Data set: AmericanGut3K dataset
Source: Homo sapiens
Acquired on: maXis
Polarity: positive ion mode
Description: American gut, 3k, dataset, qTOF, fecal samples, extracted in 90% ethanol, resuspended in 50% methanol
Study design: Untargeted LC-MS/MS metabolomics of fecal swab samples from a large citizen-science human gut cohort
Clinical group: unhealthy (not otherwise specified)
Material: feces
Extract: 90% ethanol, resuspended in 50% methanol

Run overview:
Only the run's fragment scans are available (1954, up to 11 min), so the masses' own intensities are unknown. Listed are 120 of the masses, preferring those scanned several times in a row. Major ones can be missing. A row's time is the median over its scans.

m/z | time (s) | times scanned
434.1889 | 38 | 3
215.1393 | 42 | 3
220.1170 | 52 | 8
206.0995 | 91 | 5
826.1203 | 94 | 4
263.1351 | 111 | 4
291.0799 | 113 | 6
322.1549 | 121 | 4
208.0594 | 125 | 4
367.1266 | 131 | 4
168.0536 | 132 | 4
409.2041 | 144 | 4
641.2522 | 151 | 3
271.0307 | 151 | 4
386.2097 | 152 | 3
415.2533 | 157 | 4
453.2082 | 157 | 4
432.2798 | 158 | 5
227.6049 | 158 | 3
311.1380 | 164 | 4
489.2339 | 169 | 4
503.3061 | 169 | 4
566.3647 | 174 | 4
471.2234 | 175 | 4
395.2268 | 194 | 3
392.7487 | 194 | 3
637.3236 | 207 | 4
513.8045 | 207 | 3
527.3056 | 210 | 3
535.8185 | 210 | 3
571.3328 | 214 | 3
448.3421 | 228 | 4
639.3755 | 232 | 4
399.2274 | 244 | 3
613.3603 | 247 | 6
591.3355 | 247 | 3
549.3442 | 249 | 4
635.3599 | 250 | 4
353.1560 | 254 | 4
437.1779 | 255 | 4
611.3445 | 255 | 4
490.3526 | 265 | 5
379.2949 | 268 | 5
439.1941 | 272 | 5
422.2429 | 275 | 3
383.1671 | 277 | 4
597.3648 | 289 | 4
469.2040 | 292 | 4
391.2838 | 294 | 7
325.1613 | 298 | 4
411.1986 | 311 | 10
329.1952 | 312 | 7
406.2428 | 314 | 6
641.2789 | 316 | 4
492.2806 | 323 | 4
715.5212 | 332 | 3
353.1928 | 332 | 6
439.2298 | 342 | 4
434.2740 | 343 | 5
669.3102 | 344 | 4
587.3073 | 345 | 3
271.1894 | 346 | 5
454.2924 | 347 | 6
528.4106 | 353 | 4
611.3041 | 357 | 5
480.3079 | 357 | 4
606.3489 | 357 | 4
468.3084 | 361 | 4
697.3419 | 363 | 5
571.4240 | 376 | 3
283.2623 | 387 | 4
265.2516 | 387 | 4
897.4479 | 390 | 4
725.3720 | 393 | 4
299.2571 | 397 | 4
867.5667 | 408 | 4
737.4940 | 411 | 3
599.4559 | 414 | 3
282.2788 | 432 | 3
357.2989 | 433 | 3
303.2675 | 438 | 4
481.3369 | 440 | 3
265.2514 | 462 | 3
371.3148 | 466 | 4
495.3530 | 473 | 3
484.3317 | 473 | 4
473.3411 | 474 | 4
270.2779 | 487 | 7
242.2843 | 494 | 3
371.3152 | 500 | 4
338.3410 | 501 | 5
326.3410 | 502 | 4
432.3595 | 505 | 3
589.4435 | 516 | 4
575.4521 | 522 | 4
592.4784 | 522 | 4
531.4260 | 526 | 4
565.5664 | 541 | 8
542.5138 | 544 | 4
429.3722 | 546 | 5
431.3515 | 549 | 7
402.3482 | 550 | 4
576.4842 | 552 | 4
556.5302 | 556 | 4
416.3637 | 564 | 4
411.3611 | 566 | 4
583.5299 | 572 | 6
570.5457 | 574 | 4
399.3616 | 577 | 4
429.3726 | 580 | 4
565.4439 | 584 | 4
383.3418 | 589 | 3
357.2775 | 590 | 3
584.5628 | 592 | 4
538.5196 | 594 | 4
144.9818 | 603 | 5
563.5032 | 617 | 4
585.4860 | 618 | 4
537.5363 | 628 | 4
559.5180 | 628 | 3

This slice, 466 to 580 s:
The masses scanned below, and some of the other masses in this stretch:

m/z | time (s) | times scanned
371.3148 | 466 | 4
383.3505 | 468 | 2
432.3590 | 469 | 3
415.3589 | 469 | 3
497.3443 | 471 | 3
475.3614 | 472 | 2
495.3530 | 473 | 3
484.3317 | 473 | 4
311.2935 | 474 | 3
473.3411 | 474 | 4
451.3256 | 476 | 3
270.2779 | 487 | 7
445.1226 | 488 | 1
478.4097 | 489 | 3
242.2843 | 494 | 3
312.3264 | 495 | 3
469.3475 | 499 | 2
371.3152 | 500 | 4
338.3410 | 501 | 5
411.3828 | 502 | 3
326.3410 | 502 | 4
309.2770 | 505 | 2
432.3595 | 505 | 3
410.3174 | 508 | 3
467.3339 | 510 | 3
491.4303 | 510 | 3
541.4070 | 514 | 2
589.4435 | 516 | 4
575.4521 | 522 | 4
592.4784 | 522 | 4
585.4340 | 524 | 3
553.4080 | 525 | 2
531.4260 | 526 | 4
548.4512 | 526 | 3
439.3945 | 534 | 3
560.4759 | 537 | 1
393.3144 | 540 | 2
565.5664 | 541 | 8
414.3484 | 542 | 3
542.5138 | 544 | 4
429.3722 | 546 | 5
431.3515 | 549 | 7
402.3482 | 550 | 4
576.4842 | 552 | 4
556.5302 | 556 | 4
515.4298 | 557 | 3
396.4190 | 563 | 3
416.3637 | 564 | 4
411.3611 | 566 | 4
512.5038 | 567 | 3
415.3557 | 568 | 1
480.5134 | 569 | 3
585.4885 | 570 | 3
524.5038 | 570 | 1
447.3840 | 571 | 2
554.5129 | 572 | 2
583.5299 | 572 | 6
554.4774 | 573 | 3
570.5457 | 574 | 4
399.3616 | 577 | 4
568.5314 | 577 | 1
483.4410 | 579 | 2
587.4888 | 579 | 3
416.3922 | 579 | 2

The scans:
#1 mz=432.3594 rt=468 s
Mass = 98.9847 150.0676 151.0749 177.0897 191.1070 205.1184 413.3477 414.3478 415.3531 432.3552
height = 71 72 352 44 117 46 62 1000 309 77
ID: Best ion formula, uncertain: C26H46N3O2+. This scan alone may not settle the call.
Annotated peaks:
  151.0749 C9H11O2+
  177.0897 C11H13O2+
  191.1070 C12H15O2+
  414.3478 C26H44N3O+ (H2O lost)
  432.3552 C26H46N3O2+ (precursor)

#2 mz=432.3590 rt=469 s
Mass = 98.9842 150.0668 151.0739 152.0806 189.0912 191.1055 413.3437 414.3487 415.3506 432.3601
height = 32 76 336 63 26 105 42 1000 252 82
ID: Best ion formula, uncertain: C26H46N3O2+. This scan alone may not settle the call.
Annotated peaks:
  151.0739 C9H11O2+
  152.0806 C7H10N3O+
  191.1055 C12H15O2+
  414.3487 C26H44N3O+ (H2O lost)
  432.3601 C26H46N3O2+ (precursor)

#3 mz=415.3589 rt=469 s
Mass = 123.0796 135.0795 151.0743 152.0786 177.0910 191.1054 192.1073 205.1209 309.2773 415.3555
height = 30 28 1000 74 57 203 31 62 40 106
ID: Best ion formula, uncertain: C28H47O2+. Class: Prenol lipids.
Ranked candidates for C28H46O2 [M+H]+:
  CC(C)=CCCC(C)CCCC(C)CCCC1(C)CCc2cc(O)c(C)c(C)c2O1: 0.28
  CC(C)=CCCC(C)CCCC(C)CCCC1(C)CCc2c(C)c(O)cc(C)c2O1: 0.13
  not listed: 0.59
Annotated peaks:
  151.0743 C9H11O2+
  177.0910 C11H13O2+
  191.1054 C12H15O2+
  205.1209 C13H17O2+
  309.2773 C20H37O2+
  415.3555 C28H47O2+ (precursor)

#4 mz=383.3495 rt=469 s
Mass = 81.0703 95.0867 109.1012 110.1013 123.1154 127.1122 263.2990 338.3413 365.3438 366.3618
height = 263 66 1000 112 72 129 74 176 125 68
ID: Best ion formula, uncertain: C24H47O3+.
Annotated peaks:
  81.0703 C6H9+
  109.1012 C8H13+
  123.1154 C9H15+
  127.1122 C8H15O+

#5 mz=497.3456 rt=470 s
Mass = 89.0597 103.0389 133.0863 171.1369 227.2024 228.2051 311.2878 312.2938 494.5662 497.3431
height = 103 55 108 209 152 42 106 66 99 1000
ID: Best ion formula, uncertain: C28H49O7+.

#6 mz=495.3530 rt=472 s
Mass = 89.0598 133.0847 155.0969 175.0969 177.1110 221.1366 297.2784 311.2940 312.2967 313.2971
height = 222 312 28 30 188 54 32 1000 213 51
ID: Best ion formula, uncertain: C24H52N2O6P+. This scan alone may not settle the call.
Annotated peaks:
  311.2940 C20H39O2+

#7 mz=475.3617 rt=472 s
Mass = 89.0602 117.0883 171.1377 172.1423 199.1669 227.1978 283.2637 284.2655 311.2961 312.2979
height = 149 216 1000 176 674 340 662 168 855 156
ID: Best ion formula, uncertain: C26H51O7+. This scan alone may not settle the call.

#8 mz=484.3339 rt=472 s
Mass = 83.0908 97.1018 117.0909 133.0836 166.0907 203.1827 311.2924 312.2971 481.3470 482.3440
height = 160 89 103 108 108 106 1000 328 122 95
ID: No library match. No confident formula. Fragments with one fitting formula: 117.0909 C6H13O2+, 97.1018 C7H13+.

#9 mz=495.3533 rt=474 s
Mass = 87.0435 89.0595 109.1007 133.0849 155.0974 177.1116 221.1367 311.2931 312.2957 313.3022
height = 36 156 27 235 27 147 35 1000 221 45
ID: Best ion formula, uncertain: C24H52N2O6P+. This scan alone may not settle the call.
Annotated peaks:
  311.2931 C20H39O2+

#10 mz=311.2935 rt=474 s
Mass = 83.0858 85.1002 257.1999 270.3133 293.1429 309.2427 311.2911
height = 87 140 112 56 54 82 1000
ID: Likely formula C20H38O2 ([M+H]+, ion C20H39O2+).

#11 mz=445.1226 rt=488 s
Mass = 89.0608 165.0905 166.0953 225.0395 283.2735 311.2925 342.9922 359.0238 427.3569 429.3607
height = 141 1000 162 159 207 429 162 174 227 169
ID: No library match. No confident formula.

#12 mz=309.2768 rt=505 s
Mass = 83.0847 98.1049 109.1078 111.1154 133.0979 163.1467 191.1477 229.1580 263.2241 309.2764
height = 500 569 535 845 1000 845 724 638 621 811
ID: Best ion formula, uncertain: C20H37O2+. This scan alone may not settle the call. Some main peaks are unassigned, so the spectrum may be mixed.

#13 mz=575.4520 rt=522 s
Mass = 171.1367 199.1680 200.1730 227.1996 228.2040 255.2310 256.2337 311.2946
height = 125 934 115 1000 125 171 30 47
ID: Likely CCCCCCCCCCCC(=O)OCCOCCOCCOCCOCCOC(=O)CCCCCCCCC or a close isomer (C32H62O8, [M+H]+). Class: Glycerolipids.
Annotated peaks:
  171.1367 C10H19O2+
  199.1680 C12H23O2+
  227.1996 C14H27O2+
  255.2310 C16H31O2+
  311.2946 C20H39O2+

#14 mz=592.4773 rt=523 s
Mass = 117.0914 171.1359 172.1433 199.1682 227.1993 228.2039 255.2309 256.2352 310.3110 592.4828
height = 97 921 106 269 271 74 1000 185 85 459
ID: Elutes with scan 13, and together they fit one molecule, C32H62O8, as [M+H]+ there and [M+NH4]+ here. So this ion is probably C32H66NO8+.
Ranked candidates for C32H62O8 [M+NH4]+:
  CCCCCCCCCCCCCC(=O)OCCOCCOCCOCCOCCOC(=O)CCCCCCC (in silico): 0.20
  CCCCCCCCCCCC(=O)OCCOCCOCCOCCOCCOC(=O)CCCCCCCCC: 0.04
  not listed: 0.76
Annotated peaks:
  117.0914 C6H13O2+
  199.1682 C12H23O2+
  227.1993 C14H27O2+
  255.2309 C16H31O2+
  310.3110 C20H40NO+

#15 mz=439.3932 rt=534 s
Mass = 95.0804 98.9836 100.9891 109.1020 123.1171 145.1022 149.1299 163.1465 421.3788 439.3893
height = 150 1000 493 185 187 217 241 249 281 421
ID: Best ion formula, uncertain: C31H51O+.

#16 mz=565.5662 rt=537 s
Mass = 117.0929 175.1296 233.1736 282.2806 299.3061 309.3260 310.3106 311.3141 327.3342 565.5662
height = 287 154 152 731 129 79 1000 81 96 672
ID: Best ion formula, uncertain: C36H73N2O2+.

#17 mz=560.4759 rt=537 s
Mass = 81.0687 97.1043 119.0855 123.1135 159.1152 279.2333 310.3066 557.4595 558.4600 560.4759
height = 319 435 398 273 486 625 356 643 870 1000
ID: Best ion formula, uncertain: C36H63O4+. What was isolated is the M+1 isotope of that ion.

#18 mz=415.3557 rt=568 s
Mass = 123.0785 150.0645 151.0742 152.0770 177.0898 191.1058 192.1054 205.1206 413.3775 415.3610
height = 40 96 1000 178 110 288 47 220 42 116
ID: Best ion formula, uncertain: C28H47O2+. This scan alone may not settle the call.
Ranked candidates for C28H46O2 [M+H]+:
  CC(=CCCC(C)CCCC1(C)CCc2cc(O)c(C)c(C)c2O1)CCCC(C)C: 0.08
  CC(C)=CCCC(C)CCCC(C)CCCC1(C)CCc2cc(O)c(C)c(C)c2O1: 0.07
  CC(=CCCC(C)CCCC1(C)CCc2c(C)c(O)cc(C)c2O1)CCCC(C)C: 0.07
  CC(=CCCC1(C)CCc2cc(O)c(C)c(C)c2O1)CCCC(C)CCCC(C)C: 0.07
  CC(C)=CCCC(C)CCCC(C)CCCC1(C)CCc2c(C)c(O)cc(C)c2O1: 0.06
  not listed: 0.65
Annotated peaks:
  151.0742 C9H11O2+
  177.0898 C11H13O2+
  191.1058 C12H15O2+
  205.1206 C13H17O2+

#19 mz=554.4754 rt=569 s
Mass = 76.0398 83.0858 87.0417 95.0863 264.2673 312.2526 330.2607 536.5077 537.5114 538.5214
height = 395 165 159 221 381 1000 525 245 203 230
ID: Best ion formula, uncertain: C33H64NO5+.
Annotated peaks:
  83.0858 C6H11+
  264.2673 C18H34N+
  312.2526 C18H34NO3+
  330.2607 C18H36NO4+

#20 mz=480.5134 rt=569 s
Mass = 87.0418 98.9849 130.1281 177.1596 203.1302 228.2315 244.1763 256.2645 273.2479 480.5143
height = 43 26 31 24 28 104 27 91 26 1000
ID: Best ion formula, uncertain: C32H66NO+.

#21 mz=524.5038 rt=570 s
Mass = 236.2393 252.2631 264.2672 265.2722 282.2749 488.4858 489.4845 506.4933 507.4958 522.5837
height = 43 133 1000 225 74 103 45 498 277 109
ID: A weak lead: Cer 33:1;O2, C33H65NO3, [M+H]+.
Annotated peaks:
  264.2672 C18H34N+
  506.4933 C33H64NO2+ (H2O lost)

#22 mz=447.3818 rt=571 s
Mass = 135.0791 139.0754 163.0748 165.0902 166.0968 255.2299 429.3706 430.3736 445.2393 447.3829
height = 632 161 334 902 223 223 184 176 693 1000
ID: Composition C29H51O3+; not identified further. Class: Prenol lipids.
Ranked candidates for C29H50O3 [M+H]+:
  Tocopherylquinone, CC1=C(C)C(=O)C(CCC(C)(O)CCCC(C)CCCC(C)CCCC(C)C)=C(C)C1=O: 0.33
  Cc1c(O)c(C)c2c(c1CO)OC(C)(CCCC(C)CCCC(C)CCCC(C)C)CC2: 0.12
  Cc1c(C)c2c(c(C)c1O)CCC(C)(CCCC(C)CCCC(C)CCCC(C)(C)O)O2: 0.07
  Cc1c(C)c2c(c(C)c1O)CCC(C)(CCCC(C)CCCC(C)CCC(O)C(C)C)O2: 0.07
  Cc1c(C)c2c(c(C)c1O)CCC(C)(CCCC(C)CC(O)CC(C)CCCC(C)C)O2: 0.06
  not listed: 0.35
Annotated peaks:
  135.0791 C9H11O+
  139.0754 C8H11O2+
  163.0748 C10H11O2+
  165.0902 C10H13O2+
  255.2299 C16H31O2+
  429.3706 C29H49O2+ (H2O lost)
  447.3829 C29H51O3+ (precursor)

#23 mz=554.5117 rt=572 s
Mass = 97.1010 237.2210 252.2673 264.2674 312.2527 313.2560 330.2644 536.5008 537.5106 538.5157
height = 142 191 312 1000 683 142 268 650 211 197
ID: Likely formula C34H67NO4 ([M+H]+, ion C34H68NO4+). Class: Sphingolipids.
Annotated peaks:
  97.1010 C7H13+
  237.2210 C16H29O+
  252.2673 C17H34N+
  264.2674 C18H34N+
  312.2527 C18H34NO3+
  330.2644 C18H36NO4+
  536.5008 C34H66NO3+ (H2O lost)

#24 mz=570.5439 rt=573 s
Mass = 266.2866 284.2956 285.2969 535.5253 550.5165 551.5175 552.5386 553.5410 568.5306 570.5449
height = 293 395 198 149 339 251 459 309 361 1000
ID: Composition C35H72NO4+; not identified further. This scan alone may not settle the call.

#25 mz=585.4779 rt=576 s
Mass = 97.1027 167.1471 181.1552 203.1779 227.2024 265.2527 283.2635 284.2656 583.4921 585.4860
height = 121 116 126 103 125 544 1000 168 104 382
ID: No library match. No confident formula.

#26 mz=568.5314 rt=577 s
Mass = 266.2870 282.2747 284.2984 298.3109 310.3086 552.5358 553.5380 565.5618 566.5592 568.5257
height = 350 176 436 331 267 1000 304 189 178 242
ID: Best ion formula, uncertain: C35H70NO4+. This scan alone may not settle the call.

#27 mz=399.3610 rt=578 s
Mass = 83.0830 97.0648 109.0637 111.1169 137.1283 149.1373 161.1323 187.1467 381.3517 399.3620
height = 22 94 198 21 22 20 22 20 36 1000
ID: Likely formula C28H46O ([M+H]+, ion C28H47O+). Class: Steroids and steroid derivatives.
Ranked candidates for C28H46O [M+H]+:
  CCC(C)CCCC(C)C1CCC2C3CCC4=CC(=O)CCC4(C)C3CCC12C: 0.31
  campest-4-en-3-one, CC(C)C(C)CCC(C)C1CCC2C3CCC4=CC(=O)CCC4(C)C3CCC12C: 0.07
  CC(C)CCCC(C)C1CCC2C3C(C)CC4=CC(=O)CCC4(C)C3CCC12C: 0.06
  CCC(CCCC(C)C)C1CCC2C3CCC4=CC(=O)CCC4(C)C3CCC12C: 0.06
  not listed: 0.50
Annotated peaks:
  97.0648 C6H9O+
  109.0637 C7H9O+
  111.1169 C8H15+
  161.1323 C12H17+
  187.1467 C14H19+
  381.3517 C28H45+ (H2O lost)
  399.3620 C28H47O+ (precursor)

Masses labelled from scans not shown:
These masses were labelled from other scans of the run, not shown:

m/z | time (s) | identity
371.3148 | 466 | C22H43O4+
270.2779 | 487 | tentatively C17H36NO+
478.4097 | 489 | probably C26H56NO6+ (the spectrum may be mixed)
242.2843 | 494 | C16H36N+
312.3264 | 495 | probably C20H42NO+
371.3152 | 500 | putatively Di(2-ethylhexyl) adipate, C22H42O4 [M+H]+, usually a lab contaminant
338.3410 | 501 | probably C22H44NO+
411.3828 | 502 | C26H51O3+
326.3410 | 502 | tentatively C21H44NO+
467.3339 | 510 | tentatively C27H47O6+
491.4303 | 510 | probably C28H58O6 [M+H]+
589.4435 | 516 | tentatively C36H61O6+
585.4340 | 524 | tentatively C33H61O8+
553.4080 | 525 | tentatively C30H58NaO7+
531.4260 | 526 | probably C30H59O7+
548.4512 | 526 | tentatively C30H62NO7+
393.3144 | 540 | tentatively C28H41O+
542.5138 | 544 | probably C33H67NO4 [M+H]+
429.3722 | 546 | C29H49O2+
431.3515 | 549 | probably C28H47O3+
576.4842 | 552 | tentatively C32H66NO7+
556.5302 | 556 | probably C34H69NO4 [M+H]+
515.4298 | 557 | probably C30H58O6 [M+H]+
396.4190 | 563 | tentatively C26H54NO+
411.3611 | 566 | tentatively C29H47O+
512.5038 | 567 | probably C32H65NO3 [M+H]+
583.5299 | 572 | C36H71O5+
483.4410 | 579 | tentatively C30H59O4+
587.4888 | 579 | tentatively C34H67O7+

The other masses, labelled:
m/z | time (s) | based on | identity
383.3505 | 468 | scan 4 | tentatively C24H47O3+
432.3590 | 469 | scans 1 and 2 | tentatively C26H46N3O2+
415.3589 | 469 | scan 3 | tentatively C28H47O2+
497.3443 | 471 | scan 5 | tentatively C28H49O7+
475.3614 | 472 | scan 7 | tentatively C26H51O7+
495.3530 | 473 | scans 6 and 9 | tentatively C24H52N2O6P+
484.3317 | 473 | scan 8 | unassigned
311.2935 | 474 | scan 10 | probably C20H38O2 [M+H]+
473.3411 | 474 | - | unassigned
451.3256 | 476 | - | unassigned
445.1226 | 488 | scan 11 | unassigned
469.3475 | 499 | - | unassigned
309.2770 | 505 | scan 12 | tentatively C20H37O2+ (the spectrum may be mixed)
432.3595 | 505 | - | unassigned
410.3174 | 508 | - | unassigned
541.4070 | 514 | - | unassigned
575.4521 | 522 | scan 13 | likely CCCCCCCCCCCC(=O)OCCOCCOCCOCCOCCOC(=O)CCCCCCCCC or an isomer, C32H62O8 [M+H]+, usually a lab contaminant
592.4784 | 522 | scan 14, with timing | probably [M+NH4]+ of the molecule that gives 575.4521 (C32H62O8), usually a lab contaminant
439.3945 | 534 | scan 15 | tentatively C31H51O+
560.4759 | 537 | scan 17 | perhaps an isotope peak of C36H63O4+
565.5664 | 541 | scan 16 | tentatively C36H73N2O2+
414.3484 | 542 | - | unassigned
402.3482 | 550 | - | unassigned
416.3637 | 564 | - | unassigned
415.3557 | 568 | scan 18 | tentatively C28H47O2+
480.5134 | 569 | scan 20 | tentatively C32H66NO+
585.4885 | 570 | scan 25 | unassigned
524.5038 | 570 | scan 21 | tentatively Cer 33:1;O2, C33H65NO3 [M+H]+
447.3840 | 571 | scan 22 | C29H51O3+
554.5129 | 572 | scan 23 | probably C34H67NO4 [M+H]+
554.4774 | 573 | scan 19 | tentatively C33H64NO5+
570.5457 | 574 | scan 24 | probably C35H72NO4+
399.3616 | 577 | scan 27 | probably C28H46O [M+H]+
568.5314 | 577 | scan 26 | tentatively C35H70NO4+
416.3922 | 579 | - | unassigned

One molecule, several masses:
- At 522 s, 2 masses probably come from one molecule, likely CCCCCCCCCCCC(=O)OCCOCCOCCOCCOCCOC(=O)CCCCCCCCC or an isomer (C32H62O8), usually a lab contaminant: 575.4521 [M+H]+ and 592.4784 [M+NH4]+.